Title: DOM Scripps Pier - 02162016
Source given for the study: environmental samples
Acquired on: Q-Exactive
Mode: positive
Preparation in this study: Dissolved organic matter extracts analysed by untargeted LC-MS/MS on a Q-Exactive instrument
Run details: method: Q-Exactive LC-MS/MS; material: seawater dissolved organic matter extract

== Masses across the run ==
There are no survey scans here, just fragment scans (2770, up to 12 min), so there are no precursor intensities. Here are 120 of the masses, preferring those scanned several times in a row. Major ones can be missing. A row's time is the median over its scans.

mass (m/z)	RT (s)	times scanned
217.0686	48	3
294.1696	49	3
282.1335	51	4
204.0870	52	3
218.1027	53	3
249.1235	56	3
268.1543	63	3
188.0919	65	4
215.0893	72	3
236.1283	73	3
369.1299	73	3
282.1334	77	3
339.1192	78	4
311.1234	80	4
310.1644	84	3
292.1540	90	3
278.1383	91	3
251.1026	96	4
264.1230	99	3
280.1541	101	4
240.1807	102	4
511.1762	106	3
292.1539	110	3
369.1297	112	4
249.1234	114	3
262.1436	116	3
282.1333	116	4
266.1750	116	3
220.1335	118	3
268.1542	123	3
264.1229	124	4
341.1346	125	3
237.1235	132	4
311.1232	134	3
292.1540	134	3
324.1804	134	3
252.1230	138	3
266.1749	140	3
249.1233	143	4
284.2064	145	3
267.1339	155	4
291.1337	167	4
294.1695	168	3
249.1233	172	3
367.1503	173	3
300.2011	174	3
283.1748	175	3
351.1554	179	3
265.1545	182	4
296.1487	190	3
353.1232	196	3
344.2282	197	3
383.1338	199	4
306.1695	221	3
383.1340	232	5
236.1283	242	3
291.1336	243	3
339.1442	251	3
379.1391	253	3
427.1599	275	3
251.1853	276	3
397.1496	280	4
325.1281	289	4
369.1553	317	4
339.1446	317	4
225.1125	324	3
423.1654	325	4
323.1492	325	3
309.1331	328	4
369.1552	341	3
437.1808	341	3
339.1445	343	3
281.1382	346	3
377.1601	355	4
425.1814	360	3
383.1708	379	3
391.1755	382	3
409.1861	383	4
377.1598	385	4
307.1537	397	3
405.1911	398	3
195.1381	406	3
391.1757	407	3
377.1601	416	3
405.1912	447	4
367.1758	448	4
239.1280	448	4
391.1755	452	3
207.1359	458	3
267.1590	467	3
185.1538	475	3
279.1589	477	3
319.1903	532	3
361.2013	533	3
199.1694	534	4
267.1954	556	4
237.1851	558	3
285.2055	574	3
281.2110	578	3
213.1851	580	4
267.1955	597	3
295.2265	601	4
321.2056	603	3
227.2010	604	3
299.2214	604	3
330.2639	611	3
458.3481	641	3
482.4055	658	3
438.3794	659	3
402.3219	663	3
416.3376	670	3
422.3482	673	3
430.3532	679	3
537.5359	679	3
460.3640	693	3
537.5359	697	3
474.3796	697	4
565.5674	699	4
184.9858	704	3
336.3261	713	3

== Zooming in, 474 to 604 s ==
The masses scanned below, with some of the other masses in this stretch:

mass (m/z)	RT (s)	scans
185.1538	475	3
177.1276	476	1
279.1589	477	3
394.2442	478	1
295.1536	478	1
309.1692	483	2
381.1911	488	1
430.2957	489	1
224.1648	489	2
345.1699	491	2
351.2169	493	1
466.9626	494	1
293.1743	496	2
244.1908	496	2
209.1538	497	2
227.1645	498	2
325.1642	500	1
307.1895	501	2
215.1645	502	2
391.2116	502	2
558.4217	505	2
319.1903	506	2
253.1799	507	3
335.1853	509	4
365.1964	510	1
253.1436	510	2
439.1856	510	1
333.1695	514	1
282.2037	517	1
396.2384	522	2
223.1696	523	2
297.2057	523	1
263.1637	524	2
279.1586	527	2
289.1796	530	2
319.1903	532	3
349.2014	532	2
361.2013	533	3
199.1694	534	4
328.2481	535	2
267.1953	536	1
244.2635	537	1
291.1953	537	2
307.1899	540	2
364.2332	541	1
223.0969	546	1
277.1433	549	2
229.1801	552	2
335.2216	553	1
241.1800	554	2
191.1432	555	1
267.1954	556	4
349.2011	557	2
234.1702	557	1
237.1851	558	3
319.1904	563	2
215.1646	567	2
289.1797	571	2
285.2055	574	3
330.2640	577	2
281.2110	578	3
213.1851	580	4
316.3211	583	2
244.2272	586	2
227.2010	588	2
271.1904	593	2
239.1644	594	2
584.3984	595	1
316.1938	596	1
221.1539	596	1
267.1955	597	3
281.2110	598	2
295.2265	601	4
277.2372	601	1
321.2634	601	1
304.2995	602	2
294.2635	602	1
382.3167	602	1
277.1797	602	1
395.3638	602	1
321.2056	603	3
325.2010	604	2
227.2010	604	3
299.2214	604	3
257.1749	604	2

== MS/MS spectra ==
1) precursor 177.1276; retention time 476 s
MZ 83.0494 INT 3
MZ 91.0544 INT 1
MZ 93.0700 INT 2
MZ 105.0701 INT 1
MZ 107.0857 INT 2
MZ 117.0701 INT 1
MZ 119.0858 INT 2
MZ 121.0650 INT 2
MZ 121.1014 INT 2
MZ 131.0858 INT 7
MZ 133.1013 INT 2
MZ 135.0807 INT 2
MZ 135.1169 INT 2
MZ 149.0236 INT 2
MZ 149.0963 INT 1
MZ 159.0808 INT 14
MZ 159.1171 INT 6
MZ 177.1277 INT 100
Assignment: Ion formula C12H17O+; adduct and structure open.
Annotated peaks:
- m/z 177.1277 C12H17O+ (precursor)
- m/z 159.1171 C12H15+ (loss of H2O)
- m/z 149.0963 C10H13O+ (loss of C2H4)
- m/z 135.1169 C10H15+ (loss of C2H2O)
- m/z 135.0807 C9H11O+ (loss of C3H6)
- m/z 133.1013 C10H13+ (loss of C2H4O)
- m/z 131.0858 C10H11+ (loss of C2H6O)
- m/z 121.1014 C9H13+ (loss of C3H4O)
- m/z 121.0650 C8H9O+ (loss of C4H8)
- m/z 119.0858 C9H11+ (loss of C3H6O)
- m/z 117.0701 C9H9+ (loss of C3H8O)
- m/z 107.0857 C8H11+ (loss of C4H6O)
- m/z 105.0701 C8H9+ (loss of C4H8O)
- m/z 93.0700 C7H9+ (loss of C5H8O)
- m/z 91.0544 C7H7+ (loss of C5H10O)
- m/z 83.0494 C5H7O+ (loss of C7H10)

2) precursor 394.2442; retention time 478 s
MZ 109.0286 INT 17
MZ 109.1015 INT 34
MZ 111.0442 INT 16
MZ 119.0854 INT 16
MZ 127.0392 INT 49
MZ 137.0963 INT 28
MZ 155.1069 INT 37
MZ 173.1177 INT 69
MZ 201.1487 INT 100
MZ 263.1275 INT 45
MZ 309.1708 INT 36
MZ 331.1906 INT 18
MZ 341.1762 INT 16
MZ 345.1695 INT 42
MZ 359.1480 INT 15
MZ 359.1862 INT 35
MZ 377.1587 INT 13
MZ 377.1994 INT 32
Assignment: Low-mass fragments fit 173.1177 C9H17O3+, 155.1069 C9H15O2+, 137.0963 C9H13O+, 127.0392 C6H7O3+, 119.0854 C9H11+, 111.0442 C6H7O2+, 109.1015 C8H13+, 109.0286 C6H5O2+.

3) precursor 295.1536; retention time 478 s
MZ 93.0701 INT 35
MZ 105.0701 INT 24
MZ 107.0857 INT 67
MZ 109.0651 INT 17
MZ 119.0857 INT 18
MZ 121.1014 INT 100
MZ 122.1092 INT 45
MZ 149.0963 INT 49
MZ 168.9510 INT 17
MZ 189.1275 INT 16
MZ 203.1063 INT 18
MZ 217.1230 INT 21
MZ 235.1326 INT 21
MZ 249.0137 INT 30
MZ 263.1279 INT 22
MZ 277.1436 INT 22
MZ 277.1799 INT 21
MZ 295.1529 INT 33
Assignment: Likely formula C16H22O5 ([M+H]+, ion C16H23O5+).
Chance of each structure for C16H22O5 [M+H]+:
- CC1=C(C=O)OC2OC3(C)CCC4C(C)CCC1C24OO3: 9%
- C=C1C(=O)OC2OC3(C)CCC4C(C)CCC1(C)C24OO3: 5%
- other: 86%
Annotated peaks:
- m/z 295.1529 C16H23O5+ (precursor)
- m/z 277.1436 C16H21O4+ (loss of H2O)
- m/z 263.1279 C15H19O4+ (loss of CH4O)
- m/z 235.1326 C14H19O3+ (loss of C2H4O2)
- m/z 217.1230 C14H17O2+ (loss of C2H6O3)
- m/z 203.1063 C13H15O2+ (loss of C3H8O3)
- m/z 189.1275 C13H17O+ (loss of C3H6O4)
- m/z 149.0963 C10H13O+ (loss of C6H10O4)
- m/z 121.1014 C9H13+ (loss of C7H10O5)
- m/z 119.0857 C9H11+ (loss of C7H12O5)
- m/z 109.0651 C7H9O+ (loss of C9H14O4)
- m/z 107.0857 C8H11+ (loss of C8H12O5)
- m/z 105.0701 C8H9+ (loss of C8H14O5)
- m/z 93.0701 C7H9+

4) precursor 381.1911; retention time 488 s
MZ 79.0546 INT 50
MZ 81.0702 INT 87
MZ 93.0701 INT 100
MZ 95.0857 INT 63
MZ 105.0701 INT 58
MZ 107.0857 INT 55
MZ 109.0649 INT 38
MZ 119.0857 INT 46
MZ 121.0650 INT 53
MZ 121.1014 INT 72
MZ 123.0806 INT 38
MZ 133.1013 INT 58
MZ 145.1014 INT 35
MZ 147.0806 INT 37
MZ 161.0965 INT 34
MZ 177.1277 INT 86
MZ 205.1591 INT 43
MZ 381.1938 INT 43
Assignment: Tentative composition C20H29O7+.
Annotated peaks:
- m/z 381.1938 C20H29O7+ (precursor)
- m/z 205.1591 C14H21O+ (loss of C6H8O6)
- m/z 177.1277 C12H17O+
- m/z 161.0965 C11H13O+
- m/z 147.0806 C10H11O+
- m/z 145.1014 C11H13+
- m/z 133.1013 C10H13+
- m/z 123.0806 C8H11O+
- m/z 121.1014 C9H13+
- m/z 121.0650 C8H9O+
- m/z 119.0857 C9H11+
- m/z 109.0649 C7H9O+
- m/z 107.0857 C8H11+
- m/z 105.0701 C8H9+
- m/z 95.0857 C7H11+
- m/z 93.0701 C7H9+
- m/z 81.0702 C6H9+
- m/z 79.0546 C6H7+

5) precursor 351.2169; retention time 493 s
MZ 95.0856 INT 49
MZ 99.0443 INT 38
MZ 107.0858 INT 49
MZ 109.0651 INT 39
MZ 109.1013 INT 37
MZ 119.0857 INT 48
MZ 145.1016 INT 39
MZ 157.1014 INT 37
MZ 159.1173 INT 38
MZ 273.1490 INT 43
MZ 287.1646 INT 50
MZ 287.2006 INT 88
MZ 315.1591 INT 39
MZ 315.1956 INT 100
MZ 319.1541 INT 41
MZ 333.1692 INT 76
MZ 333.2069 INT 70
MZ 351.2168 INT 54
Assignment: Likely formula C20H30O5 ([M+H]+, ion C20H31O5+).
Annotated peaks:
- m/z 351.2168 C20H31O5+ (precursor)
- m/z 333.2069 C20H29O4+ (loss of H2O)
- m/z 315.1956 C20H27O3+ (loss of 2 H2O)
- m/z 287.2006 C19H27O2+ (loss of CH2O2 + H2O)
- m/z 287.1646 C18H23O3+
- m/z 273.1490 C17H21O3+
- m/z 159.1173 C12H15+ (loss of C8H16O5)
- m/z 157.1014 C12H13+ (loss of C8H18O5)
- m/z 145.1016 C11H13+
- m/z 119.0857 C9H11+
- m/z 109.1013 C8H13+
- m/z 109.0651 C7H9O+
- m/z 107.0858 C8H11+
- m/z 99.0443 C5H7O2+
- m/z 95.0856 C7H11+

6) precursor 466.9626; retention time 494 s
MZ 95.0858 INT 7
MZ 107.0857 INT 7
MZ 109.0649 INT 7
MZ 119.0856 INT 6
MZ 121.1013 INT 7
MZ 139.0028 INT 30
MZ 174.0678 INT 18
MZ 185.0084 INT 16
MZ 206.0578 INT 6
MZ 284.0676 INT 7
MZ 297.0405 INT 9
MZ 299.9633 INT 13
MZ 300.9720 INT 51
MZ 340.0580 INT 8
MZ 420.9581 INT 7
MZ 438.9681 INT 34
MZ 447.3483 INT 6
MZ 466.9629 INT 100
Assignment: Losses from the precursor: CO to 438.9681, CH2O2 to 420.9581. Low-mass fragments fit 121.1013 C9H13+, 119.0856 C9H11+, 109.0649 C7H9O+, 107.0857 C8H11+, 95.0858 C7H11+.

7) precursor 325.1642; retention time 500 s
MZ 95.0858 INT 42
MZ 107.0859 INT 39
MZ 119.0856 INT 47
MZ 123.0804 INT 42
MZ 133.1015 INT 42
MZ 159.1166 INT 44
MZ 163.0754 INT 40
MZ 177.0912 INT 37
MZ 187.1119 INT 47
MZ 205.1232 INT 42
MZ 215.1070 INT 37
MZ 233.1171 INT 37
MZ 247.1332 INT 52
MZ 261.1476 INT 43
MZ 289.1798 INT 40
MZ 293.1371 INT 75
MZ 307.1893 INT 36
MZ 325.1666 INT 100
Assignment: Likely formula C17H24O6 ([M+H]+, ion C17H25O6+).
Annotated peaks:
- m/z 325.1666 C17H25O6+ (precursor)
- m/z 247.1332 C15H19O3+ (loss of C2H6O3)
- m/z 233.1171 C14H17O3+ (loss of C3H8O3)
- m/z 215.1070 C14H15O2+
- m/z 205.1232 C13H17O2+ (loss of C4H8O4)
- m/z 187.1119 C13H15O+ (loss of C4H10O5)
- m/z 177.0912 C11H13O2+ (loss of C6H12O4)
- m/z 163.0754 C10H11O2+ (loss of C7H14O4)
- m/z 159.1166 C12H15+ (loss of C5H10O6)
- m/z 133.1015 C10H13+ (loss of C7H12O6)
- m/z 123.0804 C8H11O+
- m/z 119.0856 C9H11+
- m/z 107.0859 C8H11+
- m/z 95.0858 C7H11+

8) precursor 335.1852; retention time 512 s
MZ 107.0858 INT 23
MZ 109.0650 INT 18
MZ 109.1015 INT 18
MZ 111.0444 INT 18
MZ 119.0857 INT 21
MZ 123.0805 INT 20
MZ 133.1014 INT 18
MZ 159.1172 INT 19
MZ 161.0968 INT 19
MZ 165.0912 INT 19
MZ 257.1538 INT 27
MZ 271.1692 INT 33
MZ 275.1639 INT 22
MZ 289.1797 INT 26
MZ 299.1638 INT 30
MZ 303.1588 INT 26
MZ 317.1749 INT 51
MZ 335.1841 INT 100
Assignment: Ion formula C19H27O5+; adduct and structure open.
Annotated peaks:
- m/z 335.1841 C19H27O5+ (precursor)
- m/z 317.1749 C19H25O4+ (loss of H2O)
- m/z 303.1588 C18H23O4+ (loss of CH4O)
- m/z 299.1638 C19H23O3+ (loss of 2 H2O)
- m/z 289.1797 C18H25O3+ (loss of CH2O2)
- m/z 275.1639 C17H23O3+ (loss of C2H4O2)
- m/z 271.1692 C18H23O2+ (loss of CH2O2 + H2O)
- m/z 257.1538 C17H21O2+ (loss of C2H6O3)
- m/z 165.0912 C10H13O2+ (loss of C9H14O3)
- m/z 161.0968 C11H13O+ (loss of C8H14O4)
- m/z 159.1172 C12H15+ (loss of C7H12O5)
- m/z 133.1014 C10H13+
- m/z 123.0805 C8H11O+
- m/z 119.0857 C9H11+
- m/z 111.0444 C6H7O2+
- m/z 109.1015 C8H13+
- m/z 109.0650 C7H9O+
- m/z 107.0858 C8H11+

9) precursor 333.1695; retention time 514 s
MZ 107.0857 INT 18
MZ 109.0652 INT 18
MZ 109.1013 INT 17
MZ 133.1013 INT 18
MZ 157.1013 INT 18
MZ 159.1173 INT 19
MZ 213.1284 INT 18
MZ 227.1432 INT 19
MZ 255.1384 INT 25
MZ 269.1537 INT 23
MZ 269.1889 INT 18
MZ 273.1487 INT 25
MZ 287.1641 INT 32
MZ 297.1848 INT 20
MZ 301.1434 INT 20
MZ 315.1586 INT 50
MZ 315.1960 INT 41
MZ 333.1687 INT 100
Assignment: Ion formula C19H25O5+; adduct and structure open.
Annotated peaks:
- m/z 333.1687 C19H25O5+ (precursor)
- m/z 315.1586 C19H23O4+ (loss of H2O)
- m/z 301.1434 C18H21O4+ (loss of CH4O)
- m/z 287.1641 C18H23O3+ (loss of CH2O2)
- m/z 273.1487 C17H21O3+ (loss of C2H4O2)
- m/z 269.1537 C18H21O2+ (loss of CH2O2 + H2O)
- m/z 255.1384 C17H19O2+ (loss of C2H6O3)
- m/z 227.1432 C16H19O+ (loss of C3H6O4)
- m/z 213.1284 C15H17O+ (loss of C4H8O4)
- m/z 159.1173 C12H15+ (loss of C7H10O5)
- m/z 157.1013 C12H13+ (loss of C7H12O5)
- m/z 133.1013 C10H13+
- m/z 109.1013 C8H13+
- m/z 109.0652 C7H9O+
- m/z 107.0857 C8H11+

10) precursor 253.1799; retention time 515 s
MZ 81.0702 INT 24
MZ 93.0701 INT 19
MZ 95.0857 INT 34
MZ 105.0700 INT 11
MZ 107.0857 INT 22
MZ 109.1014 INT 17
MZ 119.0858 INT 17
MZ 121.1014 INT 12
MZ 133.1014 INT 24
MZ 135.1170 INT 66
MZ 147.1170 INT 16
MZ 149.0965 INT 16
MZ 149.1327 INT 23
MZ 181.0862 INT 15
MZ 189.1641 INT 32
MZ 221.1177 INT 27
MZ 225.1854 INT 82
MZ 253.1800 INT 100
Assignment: Ion formula C15H25O3+; adduct and structure open.
Annotated peaks:
- m/z 253.1800 C15H25O3+ (precursor)
- m/z 225.1854 C14H25O2+ (loss of CO)
- m/z 189.1641 C14H21+ (loss of CH2O2 + H2O)
- m/z 181.0862 C10H13O3+ (loss of C5H12)
- m/z 149.1327 C11H17+ (loss of C4H8O3)
- m/z 149.0965 C10H13O+ (loss of C5H12O2)
- m/z 147.1170 C11H15+ (loss of C4H10O3)
- m/z 135.1170 C10H15+ (loss of C5H10O3)
- m/z 133.1014 C10H13+ (loss of C5H12O3)
- m/z 121.1014 C9H13+ (loss of C6H12O3)
- m/z 119.0858 C9H11+ (loss of C6H14O3)
- m/z 109.1014 C8H13+ (loss of C7H12O3)
- m/z 107.0857 C8H11+ (loss of C7H14O3)
- m/z 105.0700 C8H9+ (loss of C7H16O3)
- m/z 95.0857 C7H11+ (loss of C8H14O3)
- m/z 93.0701 C7H9+ (loss of C8H16O3)
- m/z 81.0702 C6H9+ (loss of C9H16O3)

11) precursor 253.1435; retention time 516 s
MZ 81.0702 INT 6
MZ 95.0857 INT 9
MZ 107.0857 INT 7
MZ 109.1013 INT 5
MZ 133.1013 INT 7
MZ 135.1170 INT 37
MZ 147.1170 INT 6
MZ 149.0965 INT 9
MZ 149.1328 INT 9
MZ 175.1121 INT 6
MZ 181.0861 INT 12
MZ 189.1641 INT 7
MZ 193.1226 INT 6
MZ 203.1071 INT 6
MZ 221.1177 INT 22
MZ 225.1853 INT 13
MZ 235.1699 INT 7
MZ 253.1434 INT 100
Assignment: Likely formula C14H20O4 ([M+H]+, ion C14H21O4+).
Annotated peaks:
- m/z 253.1434 C14H21O4+ (precursor)
- m/z 221.1177 C13H17O3+ (loss of CH4O)
- m/z 203.1071 C13H15O2+
- m/z 193.1226 C12H17O2+ (loss of C2H4O2)
- m/z 181.0861 C10H13O3+ (loss of C4H8O)
- m/z 175.1121 C12H15O+ (loss of C2H6O3)
- m/z 149.1328 C11H17+ (loss of C3H4O4)
- m/z 149.0965 C10H13O+ (loss of C4H8O3)
- m/z 147.1170 C11H15+ (loss of C3H6O4)
- m/z 135.1170 C10H15+ (loss of C4H6O4)
- m/z 133.1013 C10H13+ (loss of C4H8O4)
- m/z 109.1013 C8H13+ (loss of C6H8O4)
- m/z 107.0857 C8H11+ (loss of C6H10O4)
- m/z 95.0857 C7H11+ (loss of C7H10O4)
- m/z 81.0702 C6H9+ (loss of C8H12O4)

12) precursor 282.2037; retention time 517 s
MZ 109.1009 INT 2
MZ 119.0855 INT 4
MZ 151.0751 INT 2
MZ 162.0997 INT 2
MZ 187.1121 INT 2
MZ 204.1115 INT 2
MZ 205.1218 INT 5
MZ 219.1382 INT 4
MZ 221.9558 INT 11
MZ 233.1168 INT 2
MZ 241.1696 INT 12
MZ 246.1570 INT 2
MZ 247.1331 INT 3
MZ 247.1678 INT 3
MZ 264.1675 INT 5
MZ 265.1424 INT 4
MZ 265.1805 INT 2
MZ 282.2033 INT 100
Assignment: Losses from the precursor: H2O + NH3 to 247.1678.

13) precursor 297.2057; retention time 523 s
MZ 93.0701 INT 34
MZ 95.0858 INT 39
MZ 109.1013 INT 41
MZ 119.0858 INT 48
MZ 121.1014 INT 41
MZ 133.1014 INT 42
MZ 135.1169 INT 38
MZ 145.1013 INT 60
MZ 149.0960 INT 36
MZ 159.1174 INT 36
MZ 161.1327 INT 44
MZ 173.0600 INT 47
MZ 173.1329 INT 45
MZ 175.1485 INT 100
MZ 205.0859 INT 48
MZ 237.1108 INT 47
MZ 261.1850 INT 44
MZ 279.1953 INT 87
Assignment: Ion formula C17H29O4+; adduct and structure open. A better scan would help confirm this.
Annotated peaks:
- m/z 279.1953 C17H27O3+ (loss of H2O)
- m/z 261.1850 C17H25O2+ (loss of 2 H2O)
- m/z 175.1485 C13H19+ (loss of C4H10O4)
- m/z 161.1327 C12H17+ (loss of C5H12O4)
- m/z 159.1174 C12H15+
- m/z 149.0960 C10H13O+ (loss of C7H16O3)
- m/z 145.1013 C11H13+
- m/z 135.1169 C10H15+ (loss of C7H14O4)
- m/z 133.1014 C10H13+ (loss of C7H16O4)
- m/z 121.1014 C9H13+ (loss of C8H16O4)
- m/z 119.0858 C9H11+ (loss of C8H18O4)
- m/z 109.1013 C8H13+ (loss of C9H16O4)
- m/z 95.0858 C7H11+
- m/z 93.0701 C7H9+

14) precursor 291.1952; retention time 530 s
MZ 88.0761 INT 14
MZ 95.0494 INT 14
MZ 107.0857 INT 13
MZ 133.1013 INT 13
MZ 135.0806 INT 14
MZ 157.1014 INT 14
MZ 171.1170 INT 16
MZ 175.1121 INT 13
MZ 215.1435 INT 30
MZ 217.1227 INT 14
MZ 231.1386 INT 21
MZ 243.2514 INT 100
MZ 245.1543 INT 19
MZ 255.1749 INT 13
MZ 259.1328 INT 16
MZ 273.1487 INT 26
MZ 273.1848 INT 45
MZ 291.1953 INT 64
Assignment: Ion formula C18H27O3+; adduct and structure open.
Annotated peaks:
- m/z 291.1953 C18H27O3+ (precursor)
- m/z 273.1848 C18H25O2+ (loss of H2O)
- m/z 255.1749 C18H23O+ (loss of 2 H2O)
- m/z 245.1543 C16H21O2+ (loss of C2H6O)
- m/z 231.1386 C15H19O2+ (loss of C3H8O)
- m/z 217.1227 C14H17O2+ (loss of C4H10O)
- m/z 215.1435 C15H19O+ (loss of C3H8O2)
- m/z 175.1121 C12H15O+ (loss of C6H12O2)
- m/z 171.1170 C13H15+ (loss of C5H12O3)
- m/z 157.1014 C12H13+ (loss of C6H14O3)
- m/z 135.0806 C9H11O+ (loss of C9H16O2)
- m/z 133.1013 C10H13+ (loss of C8H14O3)
- m/z 107.0857 C8H11+ (loss of C10H16O3)
- m/z 95.0494 C6H7O+ (loss of C12H20O2)

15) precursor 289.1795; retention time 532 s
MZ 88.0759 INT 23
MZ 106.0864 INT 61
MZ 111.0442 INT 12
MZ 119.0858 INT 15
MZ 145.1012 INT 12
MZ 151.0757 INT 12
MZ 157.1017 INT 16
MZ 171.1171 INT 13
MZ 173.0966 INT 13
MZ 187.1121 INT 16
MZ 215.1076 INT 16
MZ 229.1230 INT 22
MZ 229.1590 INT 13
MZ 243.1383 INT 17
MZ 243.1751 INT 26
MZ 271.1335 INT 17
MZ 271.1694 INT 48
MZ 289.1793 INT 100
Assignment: Ion formula C18H25O3+; adduct and structure open.
Annotated peaks:
- m/z 289.1793 C18H25O3+ (precursor)
- m/z 271.1694 C18H23O2+ (loss of H2O)
- m/z 243.1751 C17H23O+ (loss of CH2O2)
- m/z 243.1383 C16H19O2+ (loss of C2H6O)
- m/z 229.1590 C16H21O+ (loss of C2H4O2)
- m/z 229.1230 C15H17O2+ (loss of C3H8O)
- m/z 215.1076 C14H15O2+ (loss of C4H10O)
- m/z 187.1121 C13H15O+ (loss of C5H10O2)
- m/z 173.0966 C12H13O+ (loss of C6H12O2)
- m/z 171.1171 C13H15+ (loss of C5H10O3)
- m/z 157.1017 C12H13+ (loss of C6H12O3)
- m/z 151.0757 C9H11O2+ (loss of C9H14O)
- m/z 145.1012 C11H13+ (loss of C7H12O3)
- m/z 119.0858 C9H11+ (loss of C9H14O3)
- m/z 111.0442 C6H7O2+ (loss of C12H18O)

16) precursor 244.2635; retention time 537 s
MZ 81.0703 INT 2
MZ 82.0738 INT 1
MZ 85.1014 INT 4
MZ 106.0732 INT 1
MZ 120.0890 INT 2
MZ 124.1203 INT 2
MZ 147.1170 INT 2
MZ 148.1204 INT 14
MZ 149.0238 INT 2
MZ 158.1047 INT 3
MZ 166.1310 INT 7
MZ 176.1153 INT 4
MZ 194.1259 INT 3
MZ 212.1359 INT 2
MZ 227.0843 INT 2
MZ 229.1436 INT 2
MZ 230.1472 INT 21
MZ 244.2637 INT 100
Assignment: Tentative composition C15H34NO+.

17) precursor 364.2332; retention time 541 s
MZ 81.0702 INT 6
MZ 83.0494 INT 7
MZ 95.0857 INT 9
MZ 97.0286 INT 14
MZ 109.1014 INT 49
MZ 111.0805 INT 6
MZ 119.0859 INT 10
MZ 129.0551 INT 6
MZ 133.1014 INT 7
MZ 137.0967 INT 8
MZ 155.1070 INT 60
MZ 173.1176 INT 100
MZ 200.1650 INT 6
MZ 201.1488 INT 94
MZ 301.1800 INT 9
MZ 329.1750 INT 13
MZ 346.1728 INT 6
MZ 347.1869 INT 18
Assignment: Likely formula C17H30O7 ([M+NH4]+, ion C17H34NO7+).
Annotated peaks:
- m/z 201.1488 C11H21O3+ (loss of C6H13NO4)
- m/z 200.1650 C11H22NO2+ (loss of C6H12O5)
- m/z 173.1176 C9H17O3+ (loss of C8H17NO4)
- m/z 155.1070 C9H15O2+
- m/z 137.0967 C9H13O+
- m/z 133.1014 C10H13+
- m/z 129.0551 C6H9O3+
- m/z 119.0859 C9H11+
- m/z 111.0805 C7H11O+
- m/z 109.1014 C8H13+
- m/z 97.0286 C5H5O2+
- m/z 95.0857 C7H11+
- m/z 83.0494 C5H7O+
- m/z 81.0702 C6H9+

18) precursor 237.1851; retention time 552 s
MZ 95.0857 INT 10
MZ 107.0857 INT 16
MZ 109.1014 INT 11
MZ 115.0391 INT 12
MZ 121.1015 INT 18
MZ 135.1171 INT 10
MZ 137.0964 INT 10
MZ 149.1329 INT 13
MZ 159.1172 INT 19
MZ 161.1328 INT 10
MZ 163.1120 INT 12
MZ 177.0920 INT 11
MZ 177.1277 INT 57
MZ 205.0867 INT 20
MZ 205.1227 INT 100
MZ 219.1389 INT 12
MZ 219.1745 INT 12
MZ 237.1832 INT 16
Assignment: Ion formula C15H25O2+; adduct and structure open.
Annotated peaks:
- m/z 237.1832 C15H25O2+ (precursor)
- m/z 219.1745 C15H23O+ (loss of H2O)
- m/z 177.1277 C12H17O+ (loss of C3H8O)
- m/z 163.1120 C11H15O+ (loss of C4H10O)
- m/z 161.1328 C12H17+ (loss of C3H8O2)
- m/z 159.1172 C12H15+
- m/z 149.1329 C11H17+ (loss of C4H8O2)
- m/z 137.0964 C9H13O+ (loss of C6H12O)
- m/z 135.1171 C10H15+ (loss of C5H10O2)
- m/z 121.1015 C9H13+ (loss of C6H12O2)
- m/z 109.1014 C8H13+ (loss of C7H12O2)
- m/z 107.0857 C8H11+ (loss of C7H14O2)
- m/z 95.0857 C7H11+ (loss of C8H14O2)

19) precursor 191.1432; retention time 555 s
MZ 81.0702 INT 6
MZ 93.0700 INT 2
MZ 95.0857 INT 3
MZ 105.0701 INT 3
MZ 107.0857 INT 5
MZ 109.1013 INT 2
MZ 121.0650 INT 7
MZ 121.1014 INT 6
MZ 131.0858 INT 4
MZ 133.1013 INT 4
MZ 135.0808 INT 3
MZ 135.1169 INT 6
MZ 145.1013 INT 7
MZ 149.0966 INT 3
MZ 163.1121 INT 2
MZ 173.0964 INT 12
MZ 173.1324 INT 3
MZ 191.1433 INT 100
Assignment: Ion formula C13H19O+; adduct and structure open.
Annotated peaks:
- m/z 191.1433 C13H19O+ (precursor)
- m/z 173.1324 C13H17+ (loss of H2O)
- m/z 163.1121 C11H15O+ (loss of C2H4)
- m/z 149.0966 C10H13O+ (loss of C3H6)
- m/z 145.1013 C11H13+ (loss of C2H6O)
- m/z 135.1169 C10H15+ (loss of C3H4O)
- m/z 135.0808 C9H11O+ (loss of C4H8)
- m/z 133.1013 C10H13+ (loss of C3H6O)
- m/z 131.0858 C10H11+ (loss of C3H8O)
- m/z 121.1014 C9H13+ (loss of C4H6O)
- m/z 121.0650 C8H9O+ (loss of C5H10)
- m/z 109.1013 C8H13+ (loss of C5H6O)
- m/z 107.0857 C8H11+ (loss of C5H8O)
- m/z 105.0701 C8H9+ (loss of C5H10O)
- m/z 95.0857 C7H11+ (loss of C6H8O)
- m/z 93.0700 C7H9+ (loss of C6H10O)
- m/z 81.0702 C6H9+ (loss of C7H10O)

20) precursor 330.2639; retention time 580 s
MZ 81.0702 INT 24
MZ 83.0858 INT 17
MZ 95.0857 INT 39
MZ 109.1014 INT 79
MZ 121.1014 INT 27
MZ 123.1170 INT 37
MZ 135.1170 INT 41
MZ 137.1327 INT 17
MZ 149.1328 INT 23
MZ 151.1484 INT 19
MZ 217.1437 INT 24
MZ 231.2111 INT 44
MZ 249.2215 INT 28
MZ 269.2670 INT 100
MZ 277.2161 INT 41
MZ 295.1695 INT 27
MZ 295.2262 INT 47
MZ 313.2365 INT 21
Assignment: Likely formula C18H32O4 ([M+NH4]+, ion C18H36NO4+).
Annotated peaks:
- m/z 313.2365 C18H33O4+ (loss of NH3)
- m/z 295.2262 C18H31O3+ (loss of H2O + NH3)
- m/z 277.2161 C18H29O2+ (loss of 2 H2O + NH3)
- m/z 249.2215 C17H29O+
- m/z 231.2111 C17H27+
- m/z 217.1437 C11H21O4+ (loss of C7H15N)
- m/z 151.1484 C11H19+ (loss of C7H17NO4)
- m/z 149.1328 C11H17+
- m/z 137.1327 C10H17+ (loss of C8H19NO4)
- m/z 135.1170 C10H15+
- m/z 123.1170 C9H15+
- m/z 121.1014 C9H13+
- m/z 109.1014 C8H13+
- m/z 95.0857 C7H11+
- m/z 83.0858 C6H11+
- m/z 81.0702 C6H9+

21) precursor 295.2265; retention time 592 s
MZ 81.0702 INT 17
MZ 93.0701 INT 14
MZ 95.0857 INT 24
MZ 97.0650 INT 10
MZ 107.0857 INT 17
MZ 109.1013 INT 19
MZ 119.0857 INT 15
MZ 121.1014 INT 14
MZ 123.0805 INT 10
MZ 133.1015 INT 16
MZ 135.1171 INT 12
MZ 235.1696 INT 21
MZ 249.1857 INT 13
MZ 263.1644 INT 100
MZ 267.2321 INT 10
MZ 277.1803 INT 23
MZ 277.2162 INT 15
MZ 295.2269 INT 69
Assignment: Ion formula C18H31O3+; adduct and structure open.
Annotated peaks:
- m/z 295.2269 C18H31O3+ (precursor)
- m/z 277.2162 C18H29O2+ (loss of H2O)
- m/z 267.2321 C17H31O2+ (loss of CO)
- m/z 249.1857 C16H25O2+ (loss of C2H6O)
- m/z 235.1696 C15H23O2+ (loss of C3H8O)
- m/z 135.1171 C10H15+ (loss of C8H16O3)
- m/z 133.1015 C10H13+ (loss of C8H18O3)
- m/z 123.0805 C8H11O+ (loss of C10H20O2)
- m/z 121.1014 C9H13+ (loss of C9H18O3)
- m/z 119.0857 C9H11+ (loss of C9H20O3)
- m/z 109.1013 C8H13+ (loss of C10H18O3)
- m/z 107.0857 C8H11+ (loss of C10H20O3)
- m/z 97.0650 C6H9O+ (loss of C12H22O2)
- m/z 95.0857 C7H11+
- m/z 93.0701 C7H9+
- m/z 81.0702 C6H9+

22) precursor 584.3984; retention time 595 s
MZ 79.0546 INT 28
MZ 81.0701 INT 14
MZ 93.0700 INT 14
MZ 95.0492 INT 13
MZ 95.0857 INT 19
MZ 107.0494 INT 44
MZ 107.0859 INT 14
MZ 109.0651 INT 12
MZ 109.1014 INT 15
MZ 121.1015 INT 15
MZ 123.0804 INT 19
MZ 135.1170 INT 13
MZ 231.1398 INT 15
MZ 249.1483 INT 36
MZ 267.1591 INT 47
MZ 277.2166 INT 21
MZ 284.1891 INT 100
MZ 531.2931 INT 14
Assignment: Low-mass fragments fit 135.1170 C10H15+, 123.0804 C8H11O+, 121.1015 C9H13+, 109.1014 C8H13+, 109.0651 C7H9O+, 107.0859 C8H11+, 107.0494 C7H7O+, 95.0857 C7H11+, 95.0492 C6H7O+, 93.0700 C7H9+, 81.0701 C6H9+, 79.0546 C6H7+.

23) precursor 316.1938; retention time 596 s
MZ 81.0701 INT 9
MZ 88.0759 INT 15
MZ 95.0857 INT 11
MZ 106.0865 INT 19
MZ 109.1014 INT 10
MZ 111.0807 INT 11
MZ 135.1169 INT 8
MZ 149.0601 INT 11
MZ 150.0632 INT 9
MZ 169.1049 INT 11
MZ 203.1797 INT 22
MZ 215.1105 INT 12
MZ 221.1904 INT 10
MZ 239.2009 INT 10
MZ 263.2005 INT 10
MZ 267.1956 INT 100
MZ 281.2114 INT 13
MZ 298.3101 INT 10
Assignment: Likely formula C16H29NO3S ([M+H]+, ion C16H30NO3S+). A better scan would help confirm this.
Annotated peaks:
- m/z 267.1956 C16H27O3+ (loss of H3NS)
- m/z 239.2009 C15H27O2+ (loss of CH3NOS)
- m/z 221.1904 C15H25O+ (loss of CH5NO2S)
- m/z 215.1105 C11H19O2S+ (loss of C5H11NO)
- m/z 203.1797 C15H23+
- m/z 169.1049 C10H17S+ (loss of C6H13NO3)
- m/z 149.0601 C9H9O2+
- m/z 135.1169 C10H15+ (loss of C6H15NO3S)
- m/z 111.0807 C7H11O+
- m/z 109.1014 C8H13+
- m/z 106.0865 C4H12NO2+
- m/z 95.0857 C7H11+
- m/z 88.0759 C4H10NO+
- m/z 81.0701 C6H9+

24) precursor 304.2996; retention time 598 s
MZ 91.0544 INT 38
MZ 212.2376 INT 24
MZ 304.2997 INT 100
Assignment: [M]+ of C21H38N: Benzododecinium, CCCCCCCCCCCC[N+](C)(C)Cc1ccccc1, or an isomer much like it.
Annotated peaks:
- m/z 304.2997 C21H38N+ (precursor)
- m/z 212.2376 C14H30N+ (loss of C7H8)
- m/z 91.0544 C7H7+

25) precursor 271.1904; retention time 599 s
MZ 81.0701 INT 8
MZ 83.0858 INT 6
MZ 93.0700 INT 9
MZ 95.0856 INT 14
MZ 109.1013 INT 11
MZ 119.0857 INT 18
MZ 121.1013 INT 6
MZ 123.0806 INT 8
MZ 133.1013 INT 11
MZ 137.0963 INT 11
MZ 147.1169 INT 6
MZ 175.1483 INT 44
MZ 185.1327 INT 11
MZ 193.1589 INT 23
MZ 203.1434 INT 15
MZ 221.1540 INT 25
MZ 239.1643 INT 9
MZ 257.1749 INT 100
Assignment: Tentatively the lipid FA 14:2;O2 methyl ester (C15H26O4, [M+H]+).
Annotated peaks:
- m/z 257.1749 C14H25O4+ (loss of CH2)
- m/z 239.1643 C14H23O3+ (loss of CH4O)
- m/z 221.1540 C14H21O2+
- m/z 203.1434 C14H19O+
- m/z 193.1589 C13H21O+ (loss of C2H6O3)
- m/z 185.1327 C14H17+
- m/z 175.1483 C13H19+
- m/z 147.1169 C11H15+
- m/z 137.0963 C9H13O+ (loss of C6H14O3)
- m/z 133.1013 C10H13+
- m/z 123.0806 C8H11O+ (loss of C7H16O3)
- m/z 121.1013 C9H13+ (loss of C6H14O4)
- m/z 119.0857 C9H11+
- m/z 109.1013 C8H13+ (loss of C7H14O4)
- m/z 95.0856 C7H11+ (loss of C8H16O4)
- m/z 93.0700 C7H9+ (loss of C8H18O4)
- m/z 83.0858 C6H11+ (loss of C9H16O4)
- m/z 81.0701 C6H9+ (loss of C9H18O4)

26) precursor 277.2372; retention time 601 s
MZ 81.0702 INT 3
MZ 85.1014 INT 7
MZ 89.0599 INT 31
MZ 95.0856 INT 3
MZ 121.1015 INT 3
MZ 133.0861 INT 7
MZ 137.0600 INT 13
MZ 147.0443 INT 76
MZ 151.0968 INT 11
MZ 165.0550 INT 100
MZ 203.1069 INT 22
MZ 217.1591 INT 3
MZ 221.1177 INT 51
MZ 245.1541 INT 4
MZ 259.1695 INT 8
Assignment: Ion formula C15H33O4+; adduct and structure open. Much of the strong signal is not assigned to this ion.

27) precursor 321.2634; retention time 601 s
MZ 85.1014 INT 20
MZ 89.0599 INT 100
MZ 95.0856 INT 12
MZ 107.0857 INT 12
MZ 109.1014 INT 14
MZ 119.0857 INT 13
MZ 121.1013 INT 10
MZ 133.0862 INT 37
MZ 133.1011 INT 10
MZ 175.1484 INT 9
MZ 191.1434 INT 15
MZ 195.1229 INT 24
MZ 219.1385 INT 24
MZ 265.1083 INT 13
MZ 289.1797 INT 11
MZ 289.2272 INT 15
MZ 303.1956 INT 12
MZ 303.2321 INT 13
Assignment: Likely formula C17H36O5 ([M+H]+, ion C17H37O5+). Likely class: Organooxygen compounds.
Chance of each structure for C17H36O5 [M+H]+:
- 2-[2-[2-(2-nonoxyethoxy)ethoxy]ethoxy]ethanol, CCCCCCCCCOCCOCCOCCOCCO: 19%
- other: 81%
Annotated peaks:
- m/z 195.1229 C8H19O5+ (loss of C9H18)
- m/z 175.1484 C13H19+
- m/z 133.1011 C10H13+
- m/z 121.1013 C9H13+
- m/z 119.0857 C9H11+
- m/z 109.1014 C8H13+
- m/z 107.0857 C8H11+
- m/z 95.0856 C7H11+
- m/z 85.1014 C6H13+

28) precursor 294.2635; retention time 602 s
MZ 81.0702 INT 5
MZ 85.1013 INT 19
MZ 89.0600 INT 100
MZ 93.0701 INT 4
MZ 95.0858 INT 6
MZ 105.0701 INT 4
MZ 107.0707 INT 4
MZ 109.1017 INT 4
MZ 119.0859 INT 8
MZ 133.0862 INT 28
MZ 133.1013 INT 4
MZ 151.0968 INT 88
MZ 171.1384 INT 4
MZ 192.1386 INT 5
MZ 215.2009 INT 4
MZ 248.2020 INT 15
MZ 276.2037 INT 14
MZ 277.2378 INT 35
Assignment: Likely formula C15H32O4 ([M+NH4]+, ion C15H36NO4+). Likely class: Organooxygen compounds.
Chance of each structure for C15H32O4 [M+NH4]+:
- 2-[2-(2-nonoxyethoxy)ethoxy]ethanol, CCCCCCCCCOCCOCCOCCO: 45%
- 2-[2-[2-(7-methyloctoxy)ethoxy]ethoxy]ethanol, CC(C)CCCCCCOCCOCCOCCO: 4%
- other: 51%
Annotated peaks:
- m/z 277.2378 C15H33O4+ (loss of NH3)
- m/z 151.0968 C6H15O4+ (loss of C9H21N)
- m/z 119.0859 C9H11+
- m/z 109.1017 C8H13+
- m/z 107.0707 C4H11O3+ (loss of C11H25NO)
- m/z 105.0701 C8H9+
- m/z 95.0858 C7H11+
- m/z 85.1013 C6H13+
- m/z 81.0702 C6H9+

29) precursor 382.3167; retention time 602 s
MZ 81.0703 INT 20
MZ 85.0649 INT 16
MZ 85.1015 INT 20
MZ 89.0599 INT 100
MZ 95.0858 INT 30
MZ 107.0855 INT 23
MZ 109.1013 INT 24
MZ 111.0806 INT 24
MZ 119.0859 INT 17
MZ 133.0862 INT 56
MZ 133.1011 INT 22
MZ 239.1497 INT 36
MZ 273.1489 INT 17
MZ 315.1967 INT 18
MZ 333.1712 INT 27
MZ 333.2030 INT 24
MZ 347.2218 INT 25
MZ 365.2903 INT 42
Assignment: Losses from the precursor: NH3 to 365.2903. Low-mass fragments fit 133.1011 C10H13+, 133.0862 C6H13O3+, 119.0859 C9H11+, 111.0806 C7H11O+, 109.1013 C8H13+, 107.0855 C8H11+, 95.0858 C7H11+, 89.0599 C4H9O2+, 85.1015 C6H13+, 85.0649 C5H9O+, 81.0703 C6H9+.

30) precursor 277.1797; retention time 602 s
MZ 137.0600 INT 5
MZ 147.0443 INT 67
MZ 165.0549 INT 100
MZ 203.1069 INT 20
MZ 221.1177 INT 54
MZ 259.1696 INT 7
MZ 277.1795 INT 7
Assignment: Ion formula C17H25O3+; adduct and structure open.
Annotated peaks:
- m/z 277.1795 C17H25O3+ (precursor)
- m/z 259.1696 C17H23O2+ (loss of H2O)
- m/z 221.1177 C13H17O3+ (loss of C4H8)
- m/z 203.1069 C13H15O2+ (loss of C4H10O)
- m/z 165.0549 C9H9O3+ (loss of C8H16)
- m/z 147.0443 C9H7O2+ (loss of C8H18O)
- m/z 137.0600 C8H9O2+ (loss of C9H16O)

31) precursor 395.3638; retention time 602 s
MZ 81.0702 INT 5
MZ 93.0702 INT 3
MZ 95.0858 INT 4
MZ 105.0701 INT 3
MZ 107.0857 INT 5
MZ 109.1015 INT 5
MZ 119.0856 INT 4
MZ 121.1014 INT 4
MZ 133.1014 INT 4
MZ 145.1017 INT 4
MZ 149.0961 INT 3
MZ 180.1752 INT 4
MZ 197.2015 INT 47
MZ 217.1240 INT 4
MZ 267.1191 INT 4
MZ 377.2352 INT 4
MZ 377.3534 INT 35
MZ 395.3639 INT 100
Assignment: Tentative composition C24H47N2O2+.
Annotated peaks:
- m/z 395.3639 C24H47N2O2+ (precursor)
- m/z 377.3534 C24H45N2O+ (loss of H2O)
- m/z 197.2015 C12H25N2+ (loss of C12H22O2)
- m/z 180.1752 C12H22N+
- m/z 149.0961 C10H13O+
- m/z 145.1017 C11H13+
- m/z 133.1014 C10H13+
- m/z 121.1014 C9H13+
- m/z 119.0856 C9H11+
- m/z 109.1015 C8H13+
- m/z 107.0857 C8H11+
- m/z 105.0701 C8H9+
- m/z 95.0858 C7H11+
- m/z 93.0702 C7H9+
- m/z 81.0702 C6H9+

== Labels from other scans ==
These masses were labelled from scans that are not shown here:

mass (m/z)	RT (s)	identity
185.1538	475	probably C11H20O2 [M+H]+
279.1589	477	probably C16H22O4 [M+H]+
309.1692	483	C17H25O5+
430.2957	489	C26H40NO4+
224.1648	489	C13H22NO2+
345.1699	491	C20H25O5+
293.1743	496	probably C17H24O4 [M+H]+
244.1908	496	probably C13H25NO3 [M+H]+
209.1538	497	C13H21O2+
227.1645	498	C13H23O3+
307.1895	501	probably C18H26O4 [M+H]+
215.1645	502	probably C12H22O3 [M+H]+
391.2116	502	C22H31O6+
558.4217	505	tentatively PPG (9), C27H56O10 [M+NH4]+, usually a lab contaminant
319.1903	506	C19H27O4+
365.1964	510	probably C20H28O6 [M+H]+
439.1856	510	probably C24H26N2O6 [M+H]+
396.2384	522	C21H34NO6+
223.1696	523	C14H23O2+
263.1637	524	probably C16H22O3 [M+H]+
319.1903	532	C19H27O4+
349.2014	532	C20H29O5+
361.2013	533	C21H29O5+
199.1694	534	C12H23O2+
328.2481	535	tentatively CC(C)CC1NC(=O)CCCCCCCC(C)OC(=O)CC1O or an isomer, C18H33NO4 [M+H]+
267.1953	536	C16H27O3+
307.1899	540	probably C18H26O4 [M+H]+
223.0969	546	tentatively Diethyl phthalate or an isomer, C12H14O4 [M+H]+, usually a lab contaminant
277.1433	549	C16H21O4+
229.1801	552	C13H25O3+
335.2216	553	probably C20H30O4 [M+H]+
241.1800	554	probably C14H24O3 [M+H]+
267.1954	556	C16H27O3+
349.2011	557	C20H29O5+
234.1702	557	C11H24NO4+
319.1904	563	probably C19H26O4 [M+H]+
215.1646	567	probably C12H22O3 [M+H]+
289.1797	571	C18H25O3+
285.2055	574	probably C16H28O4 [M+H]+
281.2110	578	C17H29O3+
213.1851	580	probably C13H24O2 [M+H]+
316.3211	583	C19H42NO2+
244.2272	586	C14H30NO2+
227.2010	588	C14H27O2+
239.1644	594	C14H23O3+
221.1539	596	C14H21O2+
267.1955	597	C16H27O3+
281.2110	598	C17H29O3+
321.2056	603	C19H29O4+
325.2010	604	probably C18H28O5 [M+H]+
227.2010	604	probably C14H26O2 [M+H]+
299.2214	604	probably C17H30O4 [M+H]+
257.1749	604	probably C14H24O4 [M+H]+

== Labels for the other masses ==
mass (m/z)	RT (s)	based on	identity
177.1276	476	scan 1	C12H17O+
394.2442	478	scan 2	unknown
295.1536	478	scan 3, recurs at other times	probably C16H22O5 [M+H]+ (perhaps background, or a peak's tail)
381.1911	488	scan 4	tentatively C20H29O7+
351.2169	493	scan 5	probably C20H30O5 [M+H]+
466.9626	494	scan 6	unknown
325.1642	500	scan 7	probably C17H24O6 [M+H]+
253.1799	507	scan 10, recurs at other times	C15H25O3+ (perhaps background, or a peak's tail)
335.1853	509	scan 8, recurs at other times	C19H27O5+ (perhaps background, or a peak's tail)
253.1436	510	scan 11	probably C14H20O4 [M+H]+
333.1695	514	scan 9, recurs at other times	C19H25O5+ (perhaps background, or a peak's tail)
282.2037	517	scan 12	unknown
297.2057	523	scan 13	probably C17H29O4+
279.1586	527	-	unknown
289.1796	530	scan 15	C18H25O3+
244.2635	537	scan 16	tentatively C15H34NO+
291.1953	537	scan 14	C18H27O3+
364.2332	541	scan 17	probably C17H30O7 [M+NH4]+
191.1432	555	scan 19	C13H19O+
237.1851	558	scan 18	C15H25O2+
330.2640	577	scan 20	probably C18H32O4 [M+NH4]+
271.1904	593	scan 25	tentatively FA 14:2;O2 methyl ester, C15H26O4 [M+H]+
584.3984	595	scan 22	unknown
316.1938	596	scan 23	probably C16H29NO3S [M+H]+
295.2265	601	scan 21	C18H31O3+
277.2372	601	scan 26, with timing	probably [M+H]+ of the molecule that gives 294.2635 (C15H32O4)
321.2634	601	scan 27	probably C17H36O5 [M+H]+
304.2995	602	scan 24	Benzododecinium or an isomer, C21H38N [M]+, usually a lab contaminant
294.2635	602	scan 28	probably C15H32O4 [M+NH4]+
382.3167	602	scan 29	unknown
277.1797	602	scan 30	C17H25O3+
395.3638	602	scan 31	tentatively C24H47N2O2+

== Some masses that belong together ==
- At 602 s, 2 masses probably come from one molecule, C15H32O4: 294.2635 [M+NH4]+ and 277.2372 [M+H]+.